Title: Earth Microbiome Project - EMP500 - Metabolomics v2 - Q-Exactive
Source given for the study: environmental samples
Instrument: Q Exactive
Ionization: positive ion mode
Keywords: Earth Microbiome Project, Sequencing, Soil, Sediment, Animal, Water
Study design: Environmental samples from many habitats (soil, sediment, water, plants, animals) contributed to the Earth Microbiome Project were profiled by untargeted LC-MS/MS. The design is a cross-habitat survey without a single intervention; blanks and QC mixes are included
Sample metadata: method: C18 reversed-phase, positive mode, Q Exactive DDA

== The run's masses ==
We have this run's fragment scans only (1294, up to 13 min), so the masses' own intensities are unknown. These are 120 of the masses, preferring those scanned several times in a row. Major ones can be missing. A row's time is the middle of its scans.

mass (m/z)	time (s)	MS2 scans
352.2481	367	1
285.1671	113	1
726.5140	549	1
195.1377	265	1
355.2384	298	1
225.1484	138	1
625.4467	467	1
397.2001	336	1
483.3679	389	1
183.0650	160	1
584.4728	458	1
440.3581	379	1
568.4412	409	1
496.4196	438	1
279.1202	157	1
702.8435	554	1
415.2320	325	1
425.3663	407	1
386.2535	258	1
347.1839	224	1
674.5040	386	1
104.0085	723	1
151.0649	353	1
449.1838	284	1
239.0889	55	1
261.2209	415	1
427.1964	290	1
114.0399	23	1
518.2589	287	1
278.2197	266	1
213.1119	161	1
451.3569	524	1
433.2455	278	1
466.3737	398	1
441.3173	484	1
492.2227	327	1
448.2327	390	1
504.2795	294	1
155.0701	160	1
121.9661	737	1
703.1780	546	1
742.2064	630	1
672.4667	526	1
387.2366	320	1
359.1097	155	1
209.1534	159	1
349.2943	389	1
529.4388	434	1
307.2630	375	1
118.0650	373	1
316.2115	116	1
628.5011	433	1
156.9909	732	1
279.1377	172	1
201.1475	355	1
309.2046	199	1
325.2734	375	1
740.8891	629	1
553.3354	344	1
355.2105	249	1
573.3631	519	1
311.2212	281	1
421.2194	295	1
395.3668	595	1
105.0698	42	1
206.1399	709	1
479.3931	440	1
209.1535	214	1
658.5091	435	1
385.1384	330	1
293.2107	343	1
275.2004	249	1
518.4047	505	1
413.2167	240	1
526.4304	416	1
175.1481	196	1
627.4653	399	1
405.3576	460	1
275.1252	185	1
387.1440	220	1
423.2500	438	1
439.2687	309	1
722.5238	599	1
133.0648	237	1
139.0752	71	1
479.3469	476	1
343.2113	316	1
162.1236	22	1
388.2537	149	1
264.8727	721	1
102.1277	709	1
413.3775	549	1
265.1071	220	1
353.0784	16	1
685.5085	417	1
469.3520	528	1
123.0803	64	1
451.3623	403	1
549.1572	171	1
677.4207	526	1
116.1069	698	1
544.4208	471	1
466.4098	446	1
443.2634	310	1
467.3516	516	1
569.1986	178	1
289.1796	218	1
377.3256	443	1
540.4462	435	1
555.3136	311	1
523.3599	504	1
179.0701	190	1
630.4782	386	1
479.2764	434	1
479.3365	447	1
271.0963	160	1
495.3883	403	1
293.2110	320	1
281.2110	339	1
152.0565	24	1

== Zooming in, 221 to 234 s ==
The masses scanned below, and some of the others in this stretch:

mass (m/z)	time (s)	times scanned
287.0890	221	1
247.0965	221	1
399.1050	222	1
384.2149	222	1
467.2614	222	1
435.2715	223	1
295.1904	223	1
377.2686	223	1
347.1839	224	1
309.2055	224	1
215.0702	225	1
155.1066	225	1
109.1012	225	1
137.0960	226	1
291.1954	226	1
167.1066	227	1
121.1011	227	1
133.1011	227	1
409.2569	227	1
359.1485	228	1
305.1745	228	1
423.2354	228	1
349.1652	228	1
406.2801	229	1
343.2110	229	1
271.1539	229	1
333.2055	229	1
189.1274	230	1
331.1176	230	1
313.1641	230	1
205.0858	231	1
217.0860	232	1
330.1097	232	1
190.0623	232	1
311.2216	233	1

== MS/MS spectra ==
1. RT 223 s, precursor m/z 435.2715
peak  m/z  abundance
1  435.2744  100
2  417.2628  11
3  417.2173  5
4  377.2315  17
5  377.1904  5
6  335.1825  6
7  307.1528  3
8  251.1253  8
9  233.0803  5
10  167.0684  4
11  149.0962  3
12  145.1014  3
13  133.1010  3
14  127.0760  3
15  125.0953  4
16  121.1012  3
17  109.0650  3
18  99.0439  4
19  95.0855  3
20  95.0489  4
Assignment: By mass alone: 149.0962 C10H13O+, 145.1014 C11H13+, 133.1010 C10H13+, 121.1012 C9H13+, 109.0650 C7H9O+, 99.0439 C5H7O2+, 95.0855 C7H11+, 95.0489 C6H7O+.

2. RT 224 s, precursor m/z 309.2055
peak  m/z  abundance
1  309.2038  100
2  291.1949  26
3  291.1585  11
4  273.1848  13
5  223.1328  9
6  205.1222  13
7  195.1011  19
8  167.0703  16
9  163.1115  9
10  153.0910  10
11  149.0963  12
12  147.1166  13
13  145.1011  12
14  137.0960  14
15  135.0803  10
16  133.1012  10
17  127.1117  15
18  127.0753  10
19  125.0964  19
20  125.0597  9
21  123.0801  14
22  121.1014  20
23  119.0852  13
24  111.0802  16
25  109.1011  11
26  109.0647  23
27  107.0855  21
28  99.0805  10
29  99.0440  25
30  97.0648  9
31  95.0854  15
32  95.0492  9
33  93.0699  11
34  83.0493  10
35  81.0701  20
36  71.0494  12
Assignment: Composition C18H29O4+; not identified further. Confidence 1.00.
Assigned peaks: 71.0494 C4H7O+; 81.0701 C6H9+; 83.0493 C5H7O+; 93.0699 C7H9+; 95.0492 C6H7O+; 95.0854 C7H11+; 97.0648 C6H9O+; 99.0440 C5H7O2+; 99.0805 C6H11O+; 107.0855 C8H11+; 109.0647 C7H9O+; 109.1011 C8H13+; 111.0802 C7H11O+; 119.0852 C9H11+; 121.1014 C9H13+; 123.0801 C8H11O+; 125.0597 C7H9O2+; 125.0964 C8H13O+; 127.0753 C7H11O2+; 127.1117 C8H15O+; 133.1012 C10H13+; 135.0803 C9H11O+; 137.0960 C9H13O+; 145.1011 C11H13+; 147.1166 C11H15+; 149.0963 C10H13O+; 153.0910 C9H13O2+; 163.1115 C11H15O+; 167.0703 C9H11O3+; 195.1011 C11H15O3+; 205.1222 C13H17O2+; 223.1328 C13H19O3+ (loss of C5H10O); 273.1848 C18H25O2+ (loss of 2 H2O); 291.1949 C18H27O3+ (loss of H2O); 309.2038 precursor

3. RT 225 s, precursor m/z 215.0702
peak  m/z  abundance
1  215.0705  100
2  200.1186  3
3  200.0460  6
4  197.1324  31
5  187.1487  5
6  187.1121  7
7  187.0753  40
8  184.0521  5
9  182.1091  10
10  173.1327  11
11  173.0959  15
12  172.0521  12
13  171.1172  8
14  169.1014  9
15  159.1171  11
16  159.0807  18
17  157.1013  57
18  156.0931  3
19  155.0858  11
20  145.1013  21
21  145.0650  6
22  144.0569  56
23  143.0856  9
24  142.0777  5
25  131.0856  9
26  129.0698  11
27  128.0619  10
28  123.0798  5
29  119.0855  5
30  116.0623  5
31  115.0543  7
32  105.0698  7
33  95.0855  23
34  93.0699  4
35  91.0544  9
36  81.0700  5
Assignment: Best ion formula, uncertain: C13H11O3+.

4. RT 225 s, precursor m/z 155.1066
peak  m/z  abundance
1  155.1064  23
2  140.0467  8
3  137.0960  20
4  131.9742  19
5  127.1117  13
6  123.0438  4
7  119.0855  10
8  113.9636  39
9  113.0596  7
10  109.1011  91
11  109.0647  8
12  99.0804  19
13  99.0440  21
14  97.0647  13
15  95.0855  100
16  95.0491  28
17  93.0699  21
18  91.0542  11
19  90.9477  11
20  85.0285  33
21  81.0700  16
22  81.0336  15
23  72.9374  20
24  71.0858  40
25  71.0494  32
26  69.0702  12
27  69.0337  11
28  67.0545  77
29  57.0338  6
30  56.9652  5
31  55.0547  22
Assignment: Composition C9H15O2+; not identified further. Confidence 1.00.
Assigned peaks: 55.0547 C4H7+; 57.0338 C3H5O+ (loss of C6H10O); 67.0545 C5H7+ (loss of C4H8O2); 69.0337 C4H5O+ (loss of C5H10O); 69.0702 C5H9+ (loss of C4H6O2); 71.0494 C4H7O+ (loss of C5H8O); 71.0858 C5H11+ (loss of C4H4O2); 81.0336 C5H5O+ (loss of C4H10O); 81.0700 C6H9+ (loss of C3H6O2); 85.0285 C4H5O2+ (loss of C5H10); 91.0542 C7H7+; 93.0699 C7H9+ (loss of C2H6O2); 95.0491 C6H7O+ (loss of C3H8O); 95.0855 C7H11+ (loss of C2H4O2); 97.0647 C6H9O+ (loss of C3H6O); 99.0440 C5H7O2+ (loss of C4H8); 99.0804 C6H11O+ (loss of C3H4O); 109.0647 C7H9O+ (loss of C2H6O); 109.1011 C8H13+ (loss of CH2O2); 113.0596 C6H9O2+ (loss of C3H6); 119.0855 C9H11+ (loss of 2 H2O); 127.1117 C8H15O+ (loss of CO); 137.0960 C9H13O+ (loss of H2O); 155.1064 precursor

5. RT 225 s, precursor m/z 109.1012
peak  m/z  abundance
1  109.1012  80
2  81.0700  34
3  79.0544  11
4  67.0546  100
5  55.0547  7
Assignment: Composition C8H13+; not identified further. Confidence 1.00.
Assigned peaks: 55.0547 C4H7+ (loss of C4H6); 67.0546 C5H7+ (loss of C3H6); 79.0544 C6H7+ (loss of C2H6); 81.0700 C6H9+ (loss of C2H4); 109.1012 precursor

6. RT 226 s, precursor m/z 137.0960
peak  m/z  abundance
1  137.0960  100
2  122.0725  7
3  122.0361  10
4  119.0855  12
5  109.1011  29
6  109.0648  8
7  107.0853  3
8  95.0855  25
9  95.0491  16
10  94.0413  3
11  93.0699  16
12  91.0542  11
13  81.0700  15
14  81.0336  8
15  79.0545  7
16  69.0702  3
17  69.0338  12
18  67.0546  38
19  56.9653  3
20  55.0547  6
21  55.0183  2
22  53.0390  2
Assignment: Composition C9H13O+; not identified further. Confidence 1.00.
Assigned peaks: 53.0390 C4H5+ (loss of C5H8O); 55.0183 C3H3O+ (loss of C6H10); 55.0547 C4H7+ (loss of C5H6O); 67.0546 C5H7+ (loss of C4H6O); 69.0338 C4H5O+ (loss of C5H8); 69.0702 C5H9+ (loss of C4H4O); 79.0545 C6H7+ (loss of C3H6O); 81.0336 C5H5O+ (loss of C4H8); 81.0700 C6H9+ (loss of C3H4O); 91.0542 C7H7+ (loss of C2H6O); 93.0699 C7H9+ (loss of C2H4O); 95.0491 C6H7O+ (loss of C3H6); 95.0855 C7H11+ (loss of C2H2O); 107.0853 C8H11+ (loss of CH2O); 109.0648 C7H9O+ (loss of C2H4); 109.1011 C8H13+ (loss of CO); 119.0855 C9H11+ (loss of H2O); 122.0725 C8H10O+•; 137.0960 precursor

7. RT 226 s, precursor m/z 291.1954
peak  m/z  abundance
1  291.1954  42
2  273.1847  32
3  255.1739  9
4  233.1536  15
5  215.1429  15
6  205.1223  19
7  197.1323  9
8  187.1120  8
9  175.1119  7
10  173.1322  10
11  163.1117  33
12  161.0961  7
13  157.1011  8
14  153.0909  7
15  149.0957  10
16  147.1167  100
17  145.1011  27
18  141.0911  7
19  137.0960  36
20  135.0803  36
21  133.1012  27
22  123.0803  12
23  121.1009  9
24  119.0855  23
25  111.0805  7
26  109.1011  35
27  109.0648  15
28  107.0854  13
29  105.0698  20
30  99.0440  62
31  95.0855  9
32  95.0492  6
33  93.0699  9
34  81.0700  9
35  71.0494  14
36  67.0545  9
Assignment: Composition C18H27O3+; not identified further. Confidence 1.00.
Assigned peaks: 67.0545 C5H7+; 71.0494 C4H7O+; 81.0700 C6H9+; 93.0699 C7H9+; 95.0492 C6H7O+; 95.0855 C7H11+; 99.0440 C5H7O2+; 105.0698 C8H9+; 107.0854 C8H11+; 109.0648 C7H9O+; 109.1011 C8H13+; 111.0805 C7H11O+; 119.0855 C9H11+; 121.1009 C9H13+; 123.0803 C8H11O+; 133.1012 C10H13+; 135.0803 C9H11O+; 137.0960 C9H13O+; 141.0911 C8H13O2+; 145.1011 C11H13+; 147.1167 C11H15+; 149.0957 C10H13O+; 153.0909 C9H13O2+; 157.1011 C12H13+; 161.0961 C11H13O+; 163.1117 C11H15O+; 173.1322 C13H17+; 175.1119 C12H15O+; 187.1120 C13H15O+; 197.1323 C15H17+; 205.1223 C13H17O2+ (loss of C5H10O); 215.1429 C15H19O+ (loss of C3H8O2); 233.1536 C15H21O2+ (loss of C3H6O); 255.1739 C18H23O+ (loss of 2 H2O); 273.1847 C18H25O2+ (loss of H2O); 291.1954 precursor

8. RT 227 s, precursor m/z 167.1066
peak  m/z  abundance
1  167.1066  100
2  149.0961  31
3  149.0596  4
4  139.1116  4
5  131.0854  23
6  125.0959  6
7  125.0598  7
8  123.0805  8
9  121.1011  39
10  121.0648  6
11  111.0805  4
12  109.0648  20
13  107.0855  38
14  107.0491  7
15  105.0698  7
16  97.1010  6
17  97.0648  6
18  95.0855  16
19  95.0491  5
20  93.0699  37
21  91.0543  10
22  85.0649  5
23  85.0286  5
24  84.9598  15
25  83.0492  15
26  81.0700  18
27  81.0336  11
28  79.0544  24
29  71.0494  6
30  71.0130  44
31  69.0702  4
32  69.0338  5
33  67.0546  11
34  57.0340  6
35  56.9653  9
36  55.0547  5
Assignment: Composition C10H15O2+; not identified further. Confidence 1.00.
Assigned peaks: 55.0547 C4H7+; 57.0340 C3H5O+; 67.0546 C5H7+; 69.0338 C4H5O+ (loss of C6H10O); 69.0702 C5H9+ (loss of C5H6O2); 71.0130 C3H3O2+ (loss of C7H12); 71.0494 C4H7O+ (loss of C6H8O); 79.0544 C6H7+ (loss of C4H8O2); 81.0336 C5H5O+ (loss of C5H10O); 81.0700 C6H9+ (loss of C4H6O2); 83.0492 C5H7O+ (loss of C5H8O); 85.0286 C4H5O2+ (loss of C6H10); 85.0649 C5H9O+ (loss of C5H6O); 91.0543 C7H7+ (loss of C3H8O2); 93.0699 C7H9+ (loss of C3H6O2); 95.0491 C6H7O+ (loss of C4H8O); 95.0855 C7H11+ (loss of C3H4O2); 97.0648 C6H9O+ (loss of C4H6O); 97.1010 C7H13+ (loss of C3H2O2); 105.0698 C8H9+ (loss of C2H6O2); 107.0491 C7H7O+ (loss of C3H8O); 107.0855 C8H11+ (loss of C2H4O2); 109.0648 C7H9O+ (loss of C3H6O); 111.0805 C7H11O+ (loss of C3H4O); 121.0648 C8H9O+ (loss of C2H6O); 121.1011 C9H13+ (loss of CH2O2); 123.0805 C8H11O+ (loss of C2H4O); 125.0598 C7H9O2+ (loss of C3H6); 125.0959 C8H13O+ (loss of C2H2O); 131.0854 C10H11+ (loss of 2 H2O); 139.1116 C9H15O+ (loss of CO); 149.0961 C10H13O+ (loss of H2O); 167.1066 precursor

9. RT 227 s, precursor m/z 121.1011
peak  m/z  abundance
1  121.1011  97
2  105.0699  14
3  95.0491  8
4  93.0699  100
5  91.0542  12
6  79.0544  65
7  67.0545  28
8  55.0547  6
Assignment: Composition C9H13+; not identified further. Confidence 1.00.
Assigned peaks: 55.0547 C4H7+ (loss of C5H6); 67.0545 C5H7+ (loss of C4H6); 79.0544 C6H7+ (loss of C3H6); 91.0542 C7H7+ (loss of C2H6); 93.0699 C7H9+ (loss of C2H4); 105.0699 C8H9+ (loss of CH4); 121.1011 precursor

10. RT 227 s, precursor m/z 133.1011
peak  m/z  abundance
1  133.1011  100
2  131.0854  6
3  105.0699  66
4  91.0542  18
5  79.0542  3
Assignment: Composition C10H13+; not identified further. Confidence 1.00.
Assigned peaks: 79.0542 C6H7+ (loss of C4H6); 91.0542 C7H7+ (loss of C3H6); 105.0699 C8H9+ (loss of C2H4); 133.1011 precursor

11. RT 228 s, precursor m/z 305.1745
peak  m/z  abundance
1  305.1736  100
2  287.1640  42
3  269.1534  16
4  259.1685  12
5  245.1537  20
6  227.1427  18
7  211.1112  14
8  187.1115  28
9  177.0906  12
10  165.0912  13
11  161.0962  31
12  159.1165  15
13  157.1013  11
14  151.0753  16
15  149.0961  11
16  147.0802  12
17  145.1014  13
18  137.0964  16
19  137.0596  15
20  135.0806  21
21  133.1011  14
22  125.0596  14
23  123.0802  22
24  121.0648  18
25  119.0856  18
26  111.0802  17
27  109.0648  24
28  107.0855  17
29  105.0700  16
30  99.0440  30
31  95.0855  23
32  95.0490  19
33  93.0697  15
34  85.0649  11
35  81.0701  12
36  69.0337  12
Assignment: Composition C18H25O4+; not identified further. Confidence 1.00.
Assigned peaks: 69.0337 C4H5O+; 81.0701 C6H9+; 85.0649 C5H9O+; 93.0697 C7H9+; 95.0490 C6H7O+; 95.0855 C7H11+; 99.0440 C5H7O2+; 105.0700 C8H9+; 107.0855 C8H11+; 109.0648 C7H9O+; 111.0802 C7H11O+; 119.0856 C9H11+; 121.0648 C8H9O+; 123.0802 C8H11O+; 125.0596 C7H9O2+; 133.1011 C10H13+; 135.0806 C9H11O+; 137.0596 C8H9O2+; 137.0964 C9H13O+; 145.1014 C11H13+; 147.0802 C10H11O+; 149.0961 C10H13O+; 151.0753 C9H11O2+; 157.1013 C12H13+; 159.1165 C12H15+; 161.0962 C11H13O+; 165.0912 C10H13O2+; 177.0906 C11H13O2+; 187.1115 C13H15O+; 211.1112 C15H15O+; 227.1427 C16H19O+ (loss of C2H6O3); 245.1537 C16H21O2+ (loss of C2H4O2); 259.1685 C17H23O2+ (loss of CH2O2); 269.1534 C18H21O2+ (loss of 2 H2O); 287.1640 C18H23O3+ (loss of H2O); 305.1736 precursor

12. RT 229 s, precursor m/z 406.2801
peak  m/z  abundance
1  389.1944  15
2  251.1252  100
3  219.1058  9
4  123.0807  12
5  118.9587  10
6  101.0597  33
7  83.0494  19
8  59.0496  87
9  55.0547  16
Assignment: By mass alone: 123.0807 C8H11O+, 101.0597 C5H9O2+, 83.0494 C5H7O+, 59.0496 C3H7O+.

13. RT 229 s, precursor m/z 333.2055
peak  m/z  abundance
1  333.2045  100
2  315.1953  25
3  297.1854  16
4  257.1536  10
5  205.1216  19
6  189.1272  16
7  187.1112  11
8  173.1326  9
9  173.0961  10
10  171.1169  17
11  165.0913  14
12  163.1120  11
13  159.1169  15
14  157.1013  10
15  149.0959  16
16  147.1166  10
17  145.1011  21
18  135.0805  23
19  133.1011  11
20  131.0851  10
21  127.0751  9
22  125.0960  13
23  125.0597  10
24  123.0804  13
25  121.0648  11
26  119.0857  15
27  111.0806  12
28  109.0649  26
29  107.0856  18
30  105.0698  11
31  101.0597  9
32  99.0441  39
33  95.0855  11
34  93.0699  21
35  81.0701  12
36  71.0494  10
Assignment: Composition C20H29O4+; not identified further. Confidence 1.00.
Assigned peaks: 71.0494 C4H7O+; 81.0701 C6H9+; 93.0699 C7H9+; 95.0855 C7H11+; 99.0441 C5H7O2+; 101.0597 C5H9O2+; 105.0698 C8H9+; 107.0856 C8H11+; 109.0649 C7H9O+; 111.0806 C7H11O+; 119.0857 C9H11+; 121.0648 C8H9O+; 123.0804 C8H11O+; 125.0597 C7H9O2+; 125.0960 C8H13O+; 127.0751 C7H11O2+; 131.0851 C10H11+; 133.1011 C10H13+; 135.0805 C9H11O+; 145.1011 C11H13+; 147.1166 C11H15+; 149.0959 C10H13O+; 157.1013 C12H13+; 159.1169 C12H15+; 163.1120 C11H15O+; 165.0913 C10H13O2+; 171.1169 C13H15+; 173.0961 C12H13O+; 173.1326 C13H17+; 187.1112 C13H15O+; 189.1272 C13H17O+; 205.1216 C13H17O2+; 257.1536 C17H21O2+ (loss of C3H8O2); 297.1854 C20H25O2+ (loss of 2 H2O); 315.1953 C20H27O3+ (loss of H2O); 333.2045 precursor

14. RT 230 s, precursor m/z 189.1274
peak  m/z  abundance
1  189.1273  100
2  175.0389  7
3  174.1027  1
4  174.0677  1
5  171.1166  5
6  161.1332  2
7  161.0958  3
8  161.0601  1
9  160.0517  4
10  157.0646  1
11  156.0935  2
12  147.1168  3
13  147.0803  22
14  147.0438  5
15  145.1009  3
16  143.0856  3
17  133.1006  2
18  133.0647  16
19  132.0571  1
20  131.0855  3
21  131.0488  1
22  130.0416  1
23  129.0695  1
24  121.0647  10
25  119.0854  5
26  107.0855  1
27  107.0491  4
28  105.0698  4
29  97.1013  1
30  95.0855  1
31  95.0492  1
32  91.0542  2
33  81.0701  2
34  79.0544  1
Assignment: Composition C13H17O+; not identified further. Confidence 1.00.
Assigned peaks: 79.0544 C6H7+; 81.0701 C6H9+; 91.0542 C7H7+ (loss of C6H10O); 95.0492 C6H7O+ (loss of C7H10); 95.0855 C7H11+ (loss of C6H6O); 97.1013 C7H13+ (loss of C6H4O); 105.0698 C8H9+ (loss of C5H8O); 107.0491 C7H7O+ (loss of C6H10); 107.0855 C8H11+ (loss of C5H6O); 119.0854 C9H11+ (loss of C4H6O); 121.0647 C8H9O+ (loss of C5H8); 129.0695 C10H9+ (loss of C3H8O); 131.0488 C9H7O+ (loss of C4H10); 131.0855 C10H11+ (loss of C3H6O); 133.0647 C9H9O+ (loss of C4H8); 133.1006 C10H13+ (loss of C3H4O); 143.0856 C11H11+ (loss of C2H6O); 145.1009 C11H13+ (loss of C2H4O); 147.0803 C10H11O+ (loss of C3H6); 147.1168 C11H15+ (loss of C2H2O); 161.0958 C11H13O+ (loss of C2H4); 161.1332 C12H17+ (loss of CO); 171.1166 C13H15+ (loss of H2O); 189.1273 precursor

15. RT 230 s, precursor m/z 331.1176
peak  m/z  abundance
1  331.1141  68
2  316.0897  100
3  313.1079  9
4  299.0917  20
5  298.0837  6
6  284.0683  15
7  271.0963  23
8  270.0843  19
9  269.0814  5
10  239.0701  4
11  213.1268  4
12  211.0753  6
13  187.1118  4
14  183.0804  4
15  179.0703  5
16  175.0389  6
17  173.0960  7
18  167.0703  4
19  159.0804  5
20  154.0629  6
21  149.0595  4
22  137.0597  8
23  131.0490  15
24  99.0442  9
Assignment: Mass differences fit CH4O to 299.0917, C2H4O2 to 271.0963. By mass alone: 137.0597 C8H9O2+, 99.0442 C5H7O2+.

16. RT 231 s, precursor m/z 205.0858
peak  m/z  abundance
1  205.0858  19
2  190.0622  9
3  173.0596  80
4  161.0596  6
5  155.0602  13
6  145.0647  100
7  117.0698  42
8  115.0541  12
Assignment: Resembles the [M+H-H2O]+ spectrum of Sinapyl alcohol (COc1cc(C=CCO)cc(OC)c1O, m/z 193.0859); the precursor differs by +C. (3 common, 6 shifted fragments) That gives C12H13O3+. Treat the relationship as a lead only.
Assigned peaks: 115.0541 C9H7+ (loss of C3H6O3); 117.0698 C9H9+ (loss of C3H4O3); 145.0647 C10H9O+ (loss of C2H4O2); 161.0596 C10H9O2+ (loss of C2H4O); 173.0596 C11H9O2+ (loss of CH4O); 205.0858 precursor

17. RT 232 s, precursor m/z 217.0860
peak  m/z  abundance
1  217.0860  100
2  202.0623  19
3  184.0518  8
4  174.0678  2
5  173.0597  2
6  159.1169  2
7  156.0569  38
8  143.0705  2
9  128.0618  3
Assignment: Composition C13H13O3+; not identified further. Confidence 1.00.
Assigned peaks: 156.0569 C11H8O+•; 173.0597 C11H9O2+ (loss of C2H4O); 184.0518 C12H8O2+•; 202.0623 C12H10O3+•; 217.0860 precursor

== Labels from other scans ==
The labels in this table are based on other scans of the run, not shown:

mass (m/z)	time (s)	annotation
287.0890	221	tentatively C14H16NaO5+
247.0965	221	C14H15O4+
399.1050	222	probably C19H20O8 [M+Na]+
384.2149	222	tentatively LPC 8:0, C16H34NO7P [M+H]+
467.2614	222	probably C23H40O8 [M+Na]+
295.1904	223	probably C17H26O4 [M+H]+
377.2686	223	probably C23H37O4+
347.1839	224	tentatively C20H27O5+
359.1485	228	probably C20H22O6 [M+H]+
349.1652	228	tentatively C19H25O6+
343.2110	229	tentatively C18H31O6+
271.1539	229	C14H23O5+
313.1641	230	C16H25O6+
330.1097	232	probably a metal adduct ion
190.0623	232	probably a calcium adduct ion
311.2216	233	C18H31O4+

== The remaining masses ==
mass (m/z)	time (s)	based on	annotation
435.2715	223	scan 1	no label
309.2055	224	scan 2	C18H29O4+
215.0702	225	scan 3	tentatively C13H11O3+
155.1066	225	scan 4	C9H15O2+
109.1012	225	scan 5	C8H13+
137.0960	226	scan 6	C9H13O+
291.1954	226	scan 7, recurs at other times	C18H27O3+ (perhaps background, or a peak's tail)
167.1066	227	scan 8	C10H15O2+
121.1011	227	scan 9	C9H13+
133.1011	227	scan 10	C10H13+
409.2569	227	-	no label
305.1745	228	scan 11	C18H25O4+
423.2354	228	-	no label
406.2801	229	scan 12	no label
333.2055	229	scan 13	C20H29O4+
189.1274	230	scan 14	C13H17O+
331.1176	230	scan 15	no label
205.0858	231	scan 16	C12H13O3+
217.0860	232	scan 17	C13H13O3+